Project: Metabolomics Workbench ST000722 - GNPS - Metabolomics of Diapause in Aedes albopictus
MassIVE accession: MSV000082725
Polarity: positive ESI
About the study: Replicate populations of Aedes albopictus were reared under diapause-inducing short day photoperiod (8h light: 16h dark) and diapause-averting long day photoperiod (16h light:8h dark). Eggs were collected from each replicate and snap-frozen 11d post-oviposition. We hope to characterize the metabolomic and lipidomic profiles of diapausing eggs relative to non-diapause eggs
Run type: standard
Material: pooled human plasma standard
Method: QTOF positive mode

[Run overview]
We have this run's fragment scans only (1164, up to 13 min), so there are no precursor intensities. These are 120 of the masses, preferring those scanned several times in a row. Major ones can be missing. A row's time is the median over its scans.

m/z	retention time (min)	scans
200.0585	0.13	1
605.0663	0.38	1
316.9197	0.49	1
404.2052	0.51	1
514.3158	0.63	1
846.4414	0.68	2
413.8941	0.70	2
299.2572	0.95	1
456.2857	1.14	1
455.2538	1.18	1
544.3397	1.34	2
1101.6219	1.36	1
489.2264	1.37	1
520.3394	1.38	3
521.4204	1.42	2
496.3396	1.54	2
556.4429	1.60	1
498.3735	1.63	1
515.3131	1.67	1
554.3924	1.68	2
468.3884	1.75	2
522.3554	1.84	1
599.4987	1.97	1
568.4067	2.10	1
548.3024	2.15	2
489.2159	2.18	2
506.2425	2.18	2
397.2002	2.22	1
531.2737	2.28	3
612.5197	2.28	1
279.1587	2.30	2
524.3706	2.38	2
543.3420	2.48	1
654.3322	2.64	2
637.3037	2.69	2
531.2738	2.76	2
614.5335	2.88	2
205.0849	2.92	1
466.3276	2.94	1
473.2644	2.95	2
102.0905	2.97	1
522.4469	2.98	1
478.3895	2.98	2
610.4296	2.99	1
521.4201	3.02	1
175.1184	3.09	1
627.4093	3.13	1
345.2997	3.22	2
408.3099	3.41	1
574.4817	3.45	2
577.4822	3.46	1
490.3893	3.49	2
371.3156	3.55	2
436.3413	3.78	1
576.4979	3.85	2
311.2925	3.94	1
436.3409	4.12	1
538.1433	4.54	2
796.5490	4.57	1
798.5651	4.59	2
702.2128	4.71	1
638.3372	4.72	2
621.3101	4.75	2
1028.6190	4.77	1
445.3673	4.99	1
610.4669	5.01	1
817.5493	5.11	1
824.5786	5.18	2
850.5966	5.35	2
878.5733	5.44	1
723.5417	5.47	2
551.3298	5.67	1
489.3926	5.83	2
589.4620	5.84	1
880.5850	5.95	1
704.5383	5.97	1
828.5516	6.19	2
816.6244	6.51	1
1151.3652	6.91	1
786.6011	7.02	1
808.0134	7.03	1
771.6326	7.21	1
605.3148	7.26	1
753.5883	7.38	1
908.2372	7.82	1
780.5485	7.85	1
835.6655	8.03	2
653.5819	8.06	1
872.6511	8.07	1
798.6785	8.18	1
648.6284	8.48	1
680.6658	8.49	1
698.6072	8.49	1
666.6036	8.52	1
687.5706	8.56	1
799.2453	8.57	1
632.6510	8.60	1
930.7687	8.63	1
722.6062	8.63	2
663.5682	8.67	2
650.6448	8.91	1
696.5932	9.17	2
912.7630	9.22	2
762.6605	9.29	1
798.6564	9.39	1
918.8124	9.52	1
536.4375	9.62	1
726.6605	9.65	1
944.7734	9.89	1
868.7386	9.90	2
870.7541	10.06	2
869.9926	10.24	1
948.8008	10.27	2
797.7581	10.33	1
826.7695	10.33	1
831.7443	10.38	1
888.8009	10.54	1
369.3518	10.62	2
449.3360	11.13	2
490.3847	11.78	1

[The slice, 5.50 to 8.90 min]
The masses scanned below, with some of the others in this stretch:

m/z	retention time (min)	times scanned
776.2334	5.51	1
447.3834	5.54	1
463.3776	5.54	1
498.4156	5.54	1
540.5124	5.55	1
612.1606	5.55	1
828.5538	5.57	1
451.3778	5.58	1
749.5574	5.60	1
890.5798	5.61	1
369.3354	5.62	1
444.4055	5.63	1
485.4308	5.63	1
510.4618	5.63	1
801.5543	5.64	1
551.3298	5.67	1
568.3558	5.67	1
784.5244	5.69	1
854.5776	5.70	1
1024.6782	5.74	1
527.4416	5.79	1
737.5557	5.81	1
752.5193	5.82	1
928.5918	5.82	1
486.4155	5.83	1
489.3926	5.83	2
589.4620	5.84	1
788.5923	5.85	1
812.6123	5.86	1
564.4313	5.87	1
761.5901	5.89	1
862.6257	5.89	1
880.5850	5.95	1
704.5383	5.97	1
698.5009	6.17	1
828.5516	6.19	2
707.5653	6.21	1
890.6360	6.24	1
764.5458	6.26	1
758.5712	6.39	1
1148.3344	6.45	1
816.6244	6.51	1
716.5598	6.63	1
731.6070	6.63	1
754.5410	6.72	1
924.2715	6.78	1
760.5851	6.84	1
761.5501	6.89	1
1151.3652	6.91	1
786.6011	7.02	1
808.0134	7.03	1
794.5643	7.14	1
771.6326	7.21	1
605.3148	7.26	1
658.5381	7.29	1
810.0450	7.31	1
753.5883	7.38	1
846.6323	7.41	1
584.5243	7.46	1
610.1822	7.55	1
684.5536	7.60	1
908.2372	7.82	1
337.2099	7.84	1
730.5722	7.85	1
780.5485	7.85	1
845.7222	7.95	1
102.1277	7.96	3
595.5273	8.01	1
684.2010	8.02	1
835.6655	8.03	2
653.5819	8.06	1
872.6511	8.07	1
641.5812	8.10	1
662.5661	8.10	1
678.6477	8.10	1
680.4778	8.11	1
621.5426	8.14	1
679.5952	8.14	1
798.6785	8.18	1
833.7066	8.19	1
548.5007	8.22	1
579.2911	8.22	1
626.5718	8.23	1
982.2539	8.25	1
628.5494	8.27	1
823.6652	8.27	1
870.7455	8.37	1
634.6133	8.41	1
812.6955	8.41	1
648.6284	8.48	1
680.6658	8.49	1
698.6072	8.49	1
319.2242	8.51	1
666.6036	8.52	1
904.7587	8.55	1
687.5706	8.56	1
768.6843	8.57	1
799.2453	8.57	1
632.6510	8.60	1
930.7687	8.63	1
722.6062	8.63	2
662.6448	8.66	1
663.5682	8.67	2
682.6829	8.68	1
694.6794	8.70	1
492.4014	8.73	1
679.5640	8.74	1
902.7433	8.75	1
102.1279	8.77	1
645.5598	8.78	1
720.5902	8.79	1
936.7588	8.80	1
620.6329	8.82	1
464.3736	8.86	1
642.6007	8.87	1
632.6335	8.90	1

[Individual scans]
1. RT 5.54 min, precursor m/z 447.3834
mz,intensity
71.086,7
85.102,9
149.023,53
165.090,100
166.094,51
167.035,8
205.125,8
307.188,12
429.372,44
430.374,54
[M+H]+ of C29H50O3; a weak lead is Cc1c(C)c2c(c(C)c1O)CCC(C)(CCCC(C)CC(O)CC(C)CCCC(C)C)O2 or something close to it.

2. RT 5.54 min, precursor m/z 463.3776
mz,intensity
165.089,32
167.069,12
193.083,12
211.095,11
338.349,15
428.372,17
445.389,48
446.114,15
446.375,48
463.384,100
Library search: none. No formula scored well.

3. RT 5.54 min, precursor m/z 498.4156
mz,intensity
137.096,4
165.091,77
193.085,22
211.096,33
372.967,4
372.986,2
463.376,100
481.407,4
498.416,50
C29H56NO5+; most likely C29H52O5 as [M+NH4]+. No structure assigned. Estimated probability 0.98.
Peaks: 137.096 C9H13O+ | 165.091 C10H13O2+ | 193.085 C11H13O3+ | 211.096 C11H15O4+ | 463.376 C29H51O4+ (H2O + NH3 lost) | 498.416 C29H56NO5+ (precursor)

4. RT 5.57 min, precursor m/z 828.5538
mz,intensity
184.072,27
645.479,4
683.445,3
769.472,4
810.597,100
Best ion formula, uncertain: C48H79NO8P+.

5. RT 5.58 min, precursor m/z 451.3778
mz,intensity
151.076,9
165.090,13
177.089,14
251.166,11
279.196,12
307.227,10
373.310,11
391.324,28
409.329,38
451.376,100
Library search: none. No formula scored well. Precursor loses C3H6 to 409.329.

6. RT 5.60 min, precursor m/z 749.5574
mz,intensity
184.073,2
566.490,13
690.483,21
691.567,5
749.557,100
C41H79N2NaO6P+; most likely C41H79N2O6P as [M+Na]+. No structure assigned. Estimated probability 0.99. Likely class: Sphingolipids.
Peaks: 690.483 C38H70NNaO6P+ (C3H9N lost) | 749.557 C41H79N2NaO6P+ (precursor)

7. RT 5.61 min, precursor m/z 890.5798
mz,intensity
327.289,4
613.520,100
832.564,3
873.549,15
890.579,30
Fragments are those of a phosphatidylinositol. Mass fits PI 37:4, C46H81O13P, as [M+NH4]+. Only the total of carbons and double bonds is known.
Peaks: 613.520 C40H69O4+ | 873.549 C46H82O13P+ (NH3 lost) | 890.579 C46H85NO13P+ (precursor)

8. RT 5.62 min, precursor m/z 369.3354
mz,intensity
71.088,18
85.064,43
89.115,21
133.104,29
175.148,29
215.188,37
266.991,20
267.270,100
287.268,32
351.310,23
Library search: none. No formula scored well.

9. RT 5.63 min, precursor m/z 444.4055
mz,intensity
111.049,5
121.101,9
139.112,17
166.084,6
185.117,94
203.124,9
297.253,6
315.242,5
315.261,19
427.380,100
C26H54NO4+; most likely C26H50O4 as [M+NH4]+. No structure assigned. Estimated probability 0.96. Likely class: Fatty Acyls.
Peaks: 121.101 C9H13+ | 139.112 C9H15O+ | 185.117 C10H17O3+ | 427.380 C26H51O4+ (NH3 lost)

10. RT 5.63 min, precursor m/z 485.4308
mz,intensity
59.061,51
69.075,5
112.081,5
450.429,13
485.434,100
Composition C28H57N2O4+; not identified further. Another ion of the same compound would help confirm this. Estimated probability 0.94.
Peaks: 59.061 C2H7N2+ | 485.434 C28H57N2O4+ (precursor)

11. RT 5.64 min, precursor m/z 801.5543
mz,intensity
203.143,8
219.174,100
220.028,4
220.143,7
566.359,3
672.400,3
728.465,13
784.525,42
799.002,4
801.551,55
[M+NH4]+ of C48H69N3O6; best candidate, uncertain: Irganox 3114, CC(C)(C)c1cc(Cn2c(=O)n(Cc3cc(C(C)(C)C)c(O)c(C(C)(C)C)c3)c(=O)n(Cc3cc(C(C)(C)C)c(O)c(C(C)(C)C)c3)c2=O)cc(C(C)(C)C)c1O. Estimated probability 0.66. Likely class: Benzene and substituted derivatives.
Peaks: 203.143 C14H19O+ | 219.174 C15H23O+ | 220.143 C12H18N3O+ | 728.465 C44H62N3O6+ (C4H11N lost) | 784.525 C48H70N3O6+ (NH3 lost) | 801.551 C48H73N4O6+ (precursor)
Structure candidates for C48H69N3O6 [M+NH4]+, most likely first: 66% Irganox 3114, CC(C)(C)c1cc(Cn2c(=O)n(Cc3cc(C(C)(C)C)c(O)c(C(C)(C)C)c3)c(=O)n(Cc3cc(C(C)(C)C)c(O)c(C(C)(C)C)c3)c2=O)cc(C(C)(C)C)c1O | 34% not listed

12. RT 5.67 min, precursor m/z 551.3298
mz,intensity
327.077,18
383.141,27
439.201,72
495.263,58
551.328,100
[M+H]+ of C34H47O4P; best candidate, uncertain: bis(2,4-ditert-butylphenyl) phenyl phosphate, CC(C)(C)c1ccc(OP(=O)(Oc2ccccc2)Oc2ccc(C(C)(C)C)cc2C(C)(C)C)c(C(C)(C)C)c1. Estimated probability 0.55.
Peaks: 327.077 C18H16O4P+ | 383.141 C22H24O4P+ (C12H24 lost) | 439.201 C26H32O4P+ (C8H16 lost) | 495.263 C30H40O4P+ (C4H8 lost) | 551.328 C34H48O4P+ (precursor)
Structure candidates for C34H47O4P [M+H]+, most likely first: 55% bis(2,4-ditert-butylphenyl) phenyl phosphate, CC(C)(C)c1ccc(OP(=O)(Oc2ccccc2)Oc2ccc(C(C)(C)C)cc2C(C)(C)C)c(C(C)(C)C)c1 | 45% not listed

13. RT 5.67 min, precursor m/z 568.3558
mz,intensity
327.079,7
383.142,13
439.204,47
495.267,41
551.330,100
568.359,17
Appears at about the same time as scan 12, and the two masses fit one molecule, C34H47O4P, as [M+H]+ there and [M+NH4]+ here. The ion is then C34H51NO4P+.
Peaks: 327.079 C18H16O4P+ | 383.142 C22H24O4P+ (C12H27N lost) | 439.204 C26H32O4P+ (C8H19N lost) | 495.267 C30H40O4P+ (C4H11N lost) | 551.330 C34H48O4P+ (NH3 lost) | 568.359 C34H51NO4P+ (precursor)
Structure candidates for C34H47O4P [M+NH4]+, most likely first: 22% bis(2,4-ditert-butylphenyl) phenyl phosphate, CC(C)(C)c1ccc(OP(=O)(Oc2ccccc2)Oc2ccc(C(C)(C)C)cc2C(C)(C)C)c(C(C)(C)C)c1 | 12% CC(C)(C)c1ccc(OP(=O)(Oc2ccc(C(C)(C)C)cc2)Oc2ccc(C(C)(C)C)cc2C(C)(C)C)cc1 (in silico) | 66% not listed

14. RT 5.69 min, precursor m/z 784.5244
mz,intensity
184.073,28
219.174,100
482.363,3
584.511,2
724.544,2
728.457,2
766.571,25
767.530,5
Comes out with scan 11, and together they fit one molecule, C48H69N3O6, as [M+NH4]+ there and [M+H]+ here. So this ion is probably C48H70N3O6+.
Peaks: 219.174 C15H23O+

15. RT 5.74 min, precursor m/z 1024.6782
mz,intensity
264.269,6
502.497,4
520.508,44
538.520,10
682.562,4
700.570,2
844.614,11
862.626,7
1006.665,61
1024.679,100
C52H98NO18+; most likely C52H97NO18 as [M+H]+. No structure assigned. Estimated probability 0.99. Likely class: Sphingolipids.
Peaks: 264.269 C18H34N+ | 502.497 C34H64NO+ | 682.562 C40H76NO7+ | 844.614 C46H86NO12+ (C6H12O6 lost) | 862.626 C46H88NO13+ (C6H10O5 lost) | 1006.665 C52H96NO17+ (H2O lost) | 1024.679 C52H98NO18+ (precursor)
Structure candidates for C52H97NO18 [M+H]+, most likely first: 27% CCCCCCCCCCCCCC=CC(O)C(COC1OC(CO)C(OC2OC(CO)C(OC3OC(CO)C(O)C(O)C3O)C(O)C2O)C(O)C1O)NC(=O)CCCCCCCCCCCCCCC | 7% iGb3Cer d18:1/16:0, CCCCCCCCCCCCCC=CC(O)C(COC1OC(CO)C(OC2OC(CO)C(O)C(OC3OC(CO)C(O)C(O)C3O)C2O)C(O)C1O)NC(=O)CCCCCCCCCCCCCCC | 4% CCCCCCCCCCCCCC=CC(O)C(COC1OC(COC2OC(COC3OC(CO)C(O)C(O)C3O)C(O)C(O)C2O)C(O)C(O)C1O)NC(=O)CCCCCCCCCCCCCCC | 62% not listed

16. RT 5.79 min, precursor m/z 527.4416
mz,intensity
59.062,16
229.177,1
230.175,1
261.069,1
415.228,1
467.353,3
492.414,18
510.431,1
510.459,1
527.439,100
Composition C30H59N2O5+; not identified further. Another ion of the same compound would help confirm this.

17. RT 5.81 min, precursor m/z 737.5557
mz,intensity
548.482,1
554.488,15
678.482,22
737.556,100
C40H79N2NaO6P+; most likely C40H79N2O6P as [M+Na]+. No structure assigned. Estimated probability 0.98.
Peaks: 554.488 C35H65NNaO2+ (C5H14NO4P lost) | 678.482 C37H70NNaO6P+ (C3H9N lost) | 737.556 C40H79N2NaO6P+ (precursor)

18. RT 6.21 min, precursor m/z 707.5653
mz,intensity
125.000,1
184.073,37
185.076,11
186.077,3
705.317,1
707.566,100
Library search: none. Ranked ion formulas (unconfirmed): C38H80N2O7P+ 0.10.

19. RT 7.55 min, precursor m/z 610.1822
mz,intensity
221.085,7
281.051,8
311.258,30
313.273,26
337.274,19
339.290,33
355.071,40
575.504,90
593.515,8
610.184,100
Reads as siloxane background ion. Estimated probability 0.95.

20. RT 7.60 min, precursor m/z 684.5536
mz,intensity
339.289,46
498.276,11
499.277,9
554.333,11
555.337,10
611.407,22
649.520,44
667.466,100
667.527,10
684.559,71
Composition C43H74NO5+; not identified further. A better scan would help confirm this.

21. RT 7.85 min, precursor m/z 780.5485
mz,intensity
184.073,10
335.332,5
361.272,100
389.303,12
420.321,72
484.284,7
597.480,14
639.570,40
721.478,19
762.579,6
Best ion formula, uncertain: C44H79NO8P+. Estimated probability 0.89. Likely class: Glycerophospholipids.
Peaks: 184.073 C5H15NO4P+ | 335.332 C23H43O+ | 361.272 C23H37O3+ | 389.303 C25H41O3+ | 420.321 C22H47NO4P+ | 484.284 C25H43NO6P+ | 639.570 C43H75O3+ (CH4NO5P lost) | 721.478 C41H70O8P+ (C3H9N lost)
Structure candidates for C44H78NO8P [M+H]+, most likely first: 10% CCCCCC=CCC=CCC=CCC=CCCCC(=O)OC(COC=CCCCCCCCCC(C)C)COP(=O)(O)OCCNC(=O)CCCCC | 90% not listed

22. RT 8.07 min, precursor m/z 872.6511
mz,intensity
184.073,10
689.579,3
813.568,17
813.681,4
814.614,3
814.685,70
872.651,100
Composition C50H92NNaO7P+; not identified further.

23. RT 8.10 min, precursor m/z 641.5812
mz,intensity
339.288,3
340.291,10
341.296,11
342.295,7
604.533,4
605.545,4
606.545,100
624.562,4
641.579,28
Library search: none. Ranked ion formulas (unconfirmed): C38H77N2O5+ 0.12. Precursor loses H2O + NH3 to 606.545.

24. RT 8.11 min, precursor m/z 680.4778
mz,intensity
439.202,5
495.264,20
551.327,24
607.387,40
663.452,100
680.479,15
Likely Tris(2,4-di-tert-butylphenyl)phosphate, CC(C)(C)c1ccc(OP(=O)(Oc2ccc(C(C)(C)C)cc2C(C)(C)C)Oc2ccc(C(C)(C)C)cc2C(C)(C)C)c(C(C)(C)C)c1 (C42H63O4P, [M+NH4]+). Estimated probability 0.73. Likely class: Organic phosphoric acids and derivatives.
Peaks: 439.202 C26H32O4P+ | 495.264 C30H40O4P+ (C12H27N lost) | 551.327 C34H48O4P+ (C8H19N lost) | 607.387 C38H56O4P+ (C4H11N lost) | 663.452 C42H64O4P+ (NH3 lost) | 680.479 C42H67NO4P+ (precursor)
Structure candidates for C42H63O4P [M+NH4]+, most likely first: 73% Tris(2,4-di-tert-butylphenyl)phosphate, CC(C)(C)c1ccc(OP(=O)(Oc2ccc(C(C)(C)C)cc2C(C)(C)C)Oc2ccc(C(C)(C)C)cc2C(C)(C)C)c(C(C)(C)C)c1 | 4% tris(3,5-ditert-butylphenyl) phosphate, CC(C)(C)c1cc(OP(=O)(Oc2cc(C(C)(C)C)cc(C(C)(C)C)c2)Oc2cc(C(C)(C)C)cc(C(C)(C)C)c2)cc(C(C)(C)C)c1 | 23% not listed

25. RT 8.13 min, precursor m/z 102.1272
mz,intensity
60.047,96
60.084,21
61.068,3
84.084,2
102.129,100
Best ion formula, uncertain: C6H16N+.

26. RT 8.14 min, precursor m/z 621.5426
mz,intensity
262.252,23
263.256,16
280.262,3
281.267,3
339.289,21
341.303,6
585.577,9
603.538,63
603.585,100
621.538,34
Best ion formula, uncertain: C39H73O5+.

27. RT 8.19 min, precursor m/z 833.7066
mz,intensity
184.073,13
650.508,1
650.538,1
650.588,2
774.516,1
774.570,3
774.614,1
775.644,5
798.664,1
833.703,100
C47H98N2O7P+; most likely C47H97N2O7P as [M+H]+. No structure assigned. Estimated probability 0.86.
Peaks: 184.073 C5H15NO4P+ | 650.508 C35H73NO7P+ (C12H25N lost) | 833.703 C47H98N2O7P+ (precursor)

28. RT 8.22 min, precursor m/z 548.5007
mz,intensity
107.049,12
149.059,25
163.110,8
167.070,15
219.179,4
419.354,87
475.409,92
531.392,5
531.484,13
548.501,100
Best ion formula, uncertain: C35H66NO3+. A better scan would help confirm this. Estimated probability 0.74.
Peaks: 107.049 C7H7O+ | 149.059 C9H9O2+ | 167.070 C9H11O3+ | 419.354 C27H47O3+ (C8H19N lost) | 548.501 C35H66NO3+ (precursor)

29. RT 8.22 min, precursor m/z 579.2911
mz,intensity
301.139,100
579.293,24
Best ion formula, uncertain: C32H44NaO8+. A better scan would help confirm this. Estimated probability 0.76.
Peaks: 301.139 C16H22NaO4+ | 579.293 C32H44NaO8+ (precursor)

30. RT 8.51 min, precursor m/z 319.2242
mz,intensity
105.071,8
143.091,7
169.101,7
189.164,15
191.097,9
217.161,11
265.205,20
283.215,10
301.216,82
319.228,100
Best ion formula, uncertain: C20H31O3+. A better scan would help confirm this. Estimated probability 0.50.
Peaks: 105.071 C8H9+ | 169.101 C13H13+ | 189.164 C14H21+ (C6H10O3 lost) | 301.216 C20H29O2+ (H2O lost) | 319.228 C20H31O3+ (precursor)

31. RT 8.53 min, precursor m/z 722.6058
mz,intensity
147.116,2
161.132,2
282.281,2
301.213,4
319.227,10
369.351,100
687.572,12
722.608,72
[M+NH4]+ of CE 20:4;O2, C47H76O4. Estimated probability 0.93.
Peaks: 319.227 C20H31O3+ | 369.351 C27H45+ | 687.572 C47H75O3+ (H2O + NH3 lost) | 722.608 C47H80NO4+ (precursor)

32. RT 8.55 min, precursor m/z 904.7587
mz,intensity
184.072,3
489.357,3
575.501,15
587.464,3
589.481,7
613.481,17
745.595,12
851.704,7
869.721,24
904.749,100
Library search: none. No formula scored well. Precursor loses H2O + NH3 to 869.721.

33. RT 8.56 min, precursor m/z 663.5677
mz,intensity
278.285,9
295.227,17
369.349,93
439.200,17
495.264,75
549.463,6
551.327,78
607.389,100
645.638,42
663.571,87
C45H75O3+; most likely C45H74O3 as [M+H]+. No structure assigned.

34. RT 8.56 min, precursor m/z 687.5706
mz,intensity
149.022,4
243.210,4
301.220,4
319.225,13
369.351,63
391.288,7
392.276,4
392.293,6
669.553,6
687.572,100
Appears at about the same time as scan 31, and the two masses fit one molecule, C47H76O4, as [M+NH4]+ there and [M+H-H2O]+ here. The ion is then C47H75O3+.
Peaks: 149.022 C8H5O3+ | 243.210 C18H27+ | 319.225 C20H31O3+ | 369.351 C27H45+ | 687.572 C47H75O3+ (precursor)

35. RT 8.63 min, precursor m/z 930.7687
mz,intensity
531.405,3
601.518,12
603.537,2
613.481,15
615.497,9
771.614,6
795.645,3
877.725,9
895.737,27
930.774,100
C57H104NO8+; most likely C57H100O8 as [M+NH4]+. No structure assigned. Estimated probability 0.94. Likely class: Glycerolipids.
Peaks: 531.405 C33H55O5+ | 601.518 C39H69O4+ | 603.537 C39H71O4+ | 613.481 C39H65O5+ | 615.497 C39H67O5+ | 771.614 C48H83O7+ (C9H21NO lost) | 877.725 C57H97O6+ (2 H2O + NH3 lost) | 895.737 C57H99O7+ (H2O + NH3 lost) | 930.774 C57H104NO8+ (precursor)

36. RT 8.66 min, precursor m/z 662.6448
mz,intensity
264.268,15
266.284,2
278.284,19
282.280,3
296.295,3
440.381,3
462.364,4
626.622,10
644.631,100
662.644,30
A weak lead: Cer 43:2;O2, C43H83NO3, [M+H]+. Estimated probability 0.59.
Peaks: 264.268 C18H34N+ | 278.284 C19H36N+ | 626.622 C43H80NO+ (2 H2O lost) | 644.631 C43H82NO2+ (H2O lost) | 662.644 C43H84NO3+ (precursor)

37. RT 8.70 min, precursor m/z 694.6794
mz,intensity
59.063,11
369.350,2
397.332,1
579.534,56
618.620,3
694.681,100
Reads as inorganic or metal-containing ion. Estimated probability 0.80.

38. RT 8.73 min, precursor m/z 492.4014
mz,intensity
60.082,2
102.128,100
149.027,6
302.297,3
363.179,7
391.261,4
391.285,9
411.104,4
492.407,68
Best ion formula, uncertain: C30H54NO4+. Estimated probability 0.81.
Peaks: 391.285 C24H39O4+ (C6H15N lost) | 492.407 C30H54NO4+ (precursor)

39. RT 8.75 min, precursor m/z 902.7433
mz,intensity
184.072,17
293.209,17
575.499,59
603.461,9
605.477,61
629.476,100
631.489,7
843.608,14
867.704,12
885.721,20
Best ion formula, uncertain: C55H100NO8+.
Peaks: 293.209 C18H29O3+ | 575.499 C37H67O4+ | 603.461 C37H63O6+ | 605.477 C37H65O6+ | 629.476 C39H65O6+ | 631.489 C39H67O6+ | 867.704 C55H95O7+ (H2O + NH3 lost) | 885.721 C55H97O8+ (NH3 lost)

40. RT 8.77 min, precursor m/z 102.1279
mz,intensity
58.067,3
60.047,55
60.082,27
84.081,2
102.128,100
Best ion formula, uncertain: C6H16N+. Possibly formed in the source.

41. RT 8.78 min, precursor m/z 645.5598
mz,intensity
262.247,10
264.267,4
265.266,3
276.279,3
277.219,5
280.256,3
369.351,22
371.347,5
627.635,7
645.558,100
Probably CE 18:4, C45H72O2, as [M+H]+.

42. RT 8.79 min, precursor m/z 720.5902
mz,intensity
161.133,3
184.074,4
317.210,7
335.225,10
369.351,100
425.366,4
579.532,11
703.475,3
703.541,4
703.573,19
[M+NH4]+ of C47H74O4; best candidate, uncertain: CCCCCC(O)C=CC1C(=O)C=CC1CC=CCCCC(=O)OC1CCC2(C)C(=CCC3C2CCC2(C)C(C(C)CCCC(C)C)CCC32)C1. Estimated probability 0.60. Likely class: Steroids and steroid derivatives.
Peaks: 317.210 C20H29O3+ | 335.225 C23H29NO+• | 369.351 C27H45+ | 579.532 C37H71O4+ (C10H7N lost)
Structure candidates for C47H74O4 [M+NH4]+, most likely first: 60% CCCCCC(O)C=CC1C(=O)C=CC1CC=CCCCC(=O)OC1CCC2(C)C(=CCC3C2CCC2(C)C(C(C)CCCC(C)C)CCC32)C1 | 40% not listed

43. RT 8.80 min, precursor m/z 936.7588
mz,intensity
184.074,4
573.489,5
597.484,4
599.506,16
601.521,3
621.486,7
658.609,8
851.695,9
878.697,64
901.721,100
Best ion formula, uncertain: C59H102NO7+.
Peaks: 597.484 C39H65O4+ | 621.486 C41H65O4+ | 878.697 C56H94O7+• | 901.721 C59H97O6+ (H2O + NH3 lost)

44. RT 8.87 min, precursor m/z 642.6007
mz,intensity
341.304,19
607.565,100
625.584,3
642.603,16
Best ion formula, uncertain: C39H80NO5+.
Peaks: 341.304 C21H41O3+ | 607.565 C39H75O4+ (H2O + NH3 lost) | 642.603 C39H80NO5+ (precursor)

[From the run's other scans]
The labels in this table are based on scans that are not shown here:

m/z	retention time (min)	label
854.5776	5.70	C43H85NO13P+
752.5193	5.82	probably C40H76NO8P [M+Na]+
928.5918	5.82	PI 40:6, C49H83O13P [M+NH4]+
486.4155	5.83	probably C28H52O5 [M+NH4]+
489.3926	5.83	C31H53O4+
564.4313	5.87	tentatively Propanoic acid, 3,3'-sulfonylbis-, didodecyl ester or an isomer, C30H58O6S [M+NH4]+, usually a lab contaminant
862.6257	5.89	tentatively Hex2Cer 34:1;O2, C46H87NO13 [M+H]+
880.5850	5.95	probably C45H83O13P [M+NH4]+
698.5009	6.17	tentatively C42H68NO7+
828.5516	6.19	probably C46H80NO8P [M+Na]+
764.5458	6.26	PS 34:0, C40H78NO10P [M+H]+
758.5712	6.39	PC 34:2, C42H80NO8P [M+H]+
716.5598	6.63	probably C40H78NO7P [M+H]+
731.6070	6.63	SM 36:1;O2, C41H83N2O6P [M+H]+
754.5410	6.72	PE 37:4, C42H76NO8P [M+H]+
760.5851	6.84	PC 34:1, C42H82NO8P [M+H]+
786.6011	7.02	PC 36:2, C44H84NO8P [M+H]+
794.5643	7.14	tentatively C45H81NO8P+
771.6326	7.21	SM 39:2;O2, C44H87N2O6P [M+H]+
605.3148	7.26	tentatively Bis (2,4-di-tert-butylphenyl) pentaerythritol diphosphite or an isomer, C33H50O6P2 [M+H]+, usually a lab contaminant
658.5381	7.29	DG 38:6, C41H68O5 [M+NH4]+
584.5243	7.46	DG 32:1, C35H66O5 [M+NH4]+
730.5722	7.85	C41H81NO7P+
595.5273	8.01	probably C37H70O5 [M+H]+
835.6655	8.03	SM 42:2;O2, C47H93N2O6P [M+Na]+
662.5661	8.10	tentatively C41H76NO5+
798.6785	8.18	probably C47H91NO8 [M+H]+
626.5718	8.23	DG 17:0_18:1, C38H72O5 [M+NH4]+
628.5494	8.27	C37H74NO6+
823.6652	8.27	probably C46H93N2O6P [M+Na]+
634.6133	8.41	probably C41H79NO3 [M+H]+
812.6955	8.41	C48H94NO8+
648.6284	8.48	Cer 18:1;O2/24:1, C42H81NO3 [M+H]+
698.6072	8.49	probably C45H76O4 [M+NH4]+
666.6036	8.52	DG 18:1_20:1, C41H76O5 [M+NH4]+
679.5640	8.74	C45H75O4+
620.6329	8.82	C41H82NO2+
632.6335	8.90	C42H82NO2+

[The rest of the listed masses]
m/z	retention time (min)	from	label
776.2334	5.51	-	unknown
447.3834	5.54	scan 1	tentatively Cc1c(C)c2c(c(C)c1O)CCC(C)(CCCC(C)CC(O)CC(C)CCCC(C)C)O2 or an isomer, C29H50O3 [M+H]+
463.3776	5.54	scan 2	unknown
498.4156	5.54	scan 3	probably C29H52O5 [M+NH4]+
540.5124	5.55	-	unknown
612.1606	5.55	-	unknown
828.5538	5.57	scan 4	tentatively C48H79NO8P+
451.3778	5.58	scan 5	unknown
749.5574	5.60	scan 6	probably C41H79N2O6P [M+Na]+
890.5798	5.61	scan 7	PI 37:4, C46H81O13P [M+NH4]+
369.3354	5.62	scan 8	unknown
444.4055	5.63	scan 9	probably C26H50O4 [M+NH4]+
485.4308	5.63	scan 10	probably C28H57N2O4+
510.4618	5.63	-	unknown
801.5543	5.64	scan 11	tentatively Irganox 3114, C48H69N3O6 [M+NH4]+, usually a lab contaminant
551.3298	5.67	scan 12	tentatively bis(2,4-ditert-butylphenyl) phenyl phosphate, C34H47O4P [M+H]+, usually a lab contaminant
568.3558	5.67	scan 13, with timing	probably [M+NH4]+ of the molecule that gives 551.3298 (tentatively bis(2,4-ditert-butylphenyl) phenyl phosphate), usually a lab contaminant
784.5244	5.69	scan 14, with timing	probably [M+H]+ of the molecule that gives 801.5543 (tentatively Irganox 3114), usually a lab contaminant
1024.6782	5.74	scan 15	probably C52H97NO18 [M+H]+
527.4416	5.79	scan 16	probably C30H59N2O5+
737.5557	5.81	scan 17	probably C40H79N2O6P [M+Na]+
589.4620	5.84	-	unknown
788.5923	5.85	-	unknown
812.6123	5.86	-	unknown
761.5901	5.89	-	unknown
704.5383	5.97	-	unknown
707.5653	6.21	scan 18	unknown
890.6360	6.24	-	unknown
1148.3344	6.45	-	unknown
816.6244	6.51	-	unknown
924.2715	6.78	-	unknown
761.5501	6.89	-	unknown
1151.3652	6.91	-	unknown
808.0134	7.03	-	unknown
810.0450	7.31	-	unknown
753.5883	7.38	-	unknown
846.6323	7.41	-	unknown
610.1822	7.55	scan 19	probably a siloxane background ion
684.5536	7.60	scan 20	probably C43H74NO5+
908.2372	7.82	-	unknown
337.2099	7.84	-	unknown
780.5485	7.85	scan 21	tentatively C44H79NO8P+
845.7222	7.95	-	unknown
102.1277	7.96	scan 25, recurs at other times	tentatively C6H16N+ (perhaps background, or a peak's tail)
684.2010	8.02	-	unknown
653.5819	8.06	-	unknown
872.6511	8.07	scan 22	probably C50H92NNaO7P+
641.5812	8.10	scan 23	unknown
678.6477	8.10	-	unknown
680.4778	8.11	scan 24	likely Tris(2,4-di-tert-butylphenyl)phosphate, C42H63O4P [M+NH4]+, usually a lab contaminant
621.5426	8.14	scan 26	tentatively C39H73O5+
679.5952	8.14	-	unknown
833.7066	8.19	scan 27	probably C47H97N2O7P [M+H]+
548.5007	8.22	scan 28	tentatively C35H66NO3+
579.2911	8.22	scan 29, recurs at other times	tentatively C32H44NaO8+ (perhaps background, or a peak's tail)
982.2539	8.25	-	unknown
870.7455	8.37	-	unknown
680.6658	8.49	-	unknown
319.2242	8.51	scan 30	tentatively C20H31O3+
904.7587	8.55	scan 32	unknown
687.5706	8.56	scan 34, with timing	probably [M+H-H2O]+ of the molecule that gives 722.6062 (CE 20:4;O2)
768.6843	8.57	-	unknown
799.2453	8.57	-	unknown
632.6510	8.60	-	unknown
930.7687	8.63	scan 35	probably C57H100O8 [M+NH4]+
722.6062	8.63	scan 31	CE 20:4;O2, C47H76O4 [M+NH4]+
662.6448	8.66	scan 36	tentatively Cer 43:2;O2, C43H83NO3 [M+H]+
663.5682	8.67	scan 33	probably C45H74O3 [M+H]+
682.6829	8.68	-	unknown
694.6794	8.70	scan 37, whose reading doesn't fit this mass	unknown
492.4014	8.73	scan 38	tentatively C30H54NO4+
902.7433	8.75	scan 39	tentatively C55H100NO8+
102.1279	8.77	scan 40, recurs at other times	tentatively C6H16N+ (perhaps background, or a peak's tail)
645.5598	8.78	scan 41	likely CE 18:4, C45H72O2 [M+H]+
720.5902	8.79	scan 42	tentatively CCCCCC(O)C=CC1C(=O)C=CC1CC=CCCCC(=O)OC1CCC2(C)C(=CCC3C2CCC2(C)C(C(C)CCCC(C)C)CCC32)C1, C47H74O4 [M+NH4]+
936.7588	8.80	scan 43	tentatively C59H102NO7+
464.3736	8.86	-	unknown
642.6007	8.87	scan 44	tentatively C39H80NO5+

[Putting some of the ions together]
- At 5.64 min, 2 masses probably come from one molecule, tentatively Irganox 3114 (C48H69N3O6), usually a lab contaminant: 801.5543 [M+NH4]+ and 784.5244 [M+H]+.
- At 5.67 min, 2 masses probably come from one molecule, tentatively bis(2,4-ditert-butylphenyl) phenyl phosphate (C34H47O4P), usually a lab contaminant: 551.3298 [M+H]+ and 568.3558 [M+NH4]+.
- At 8.63 min, 2 masses probably come from one molecule, CE 20:4;O2 (C47H76O4): 722.6062 [M+NH4]+ and 687.5706 [M+H-H2O]+.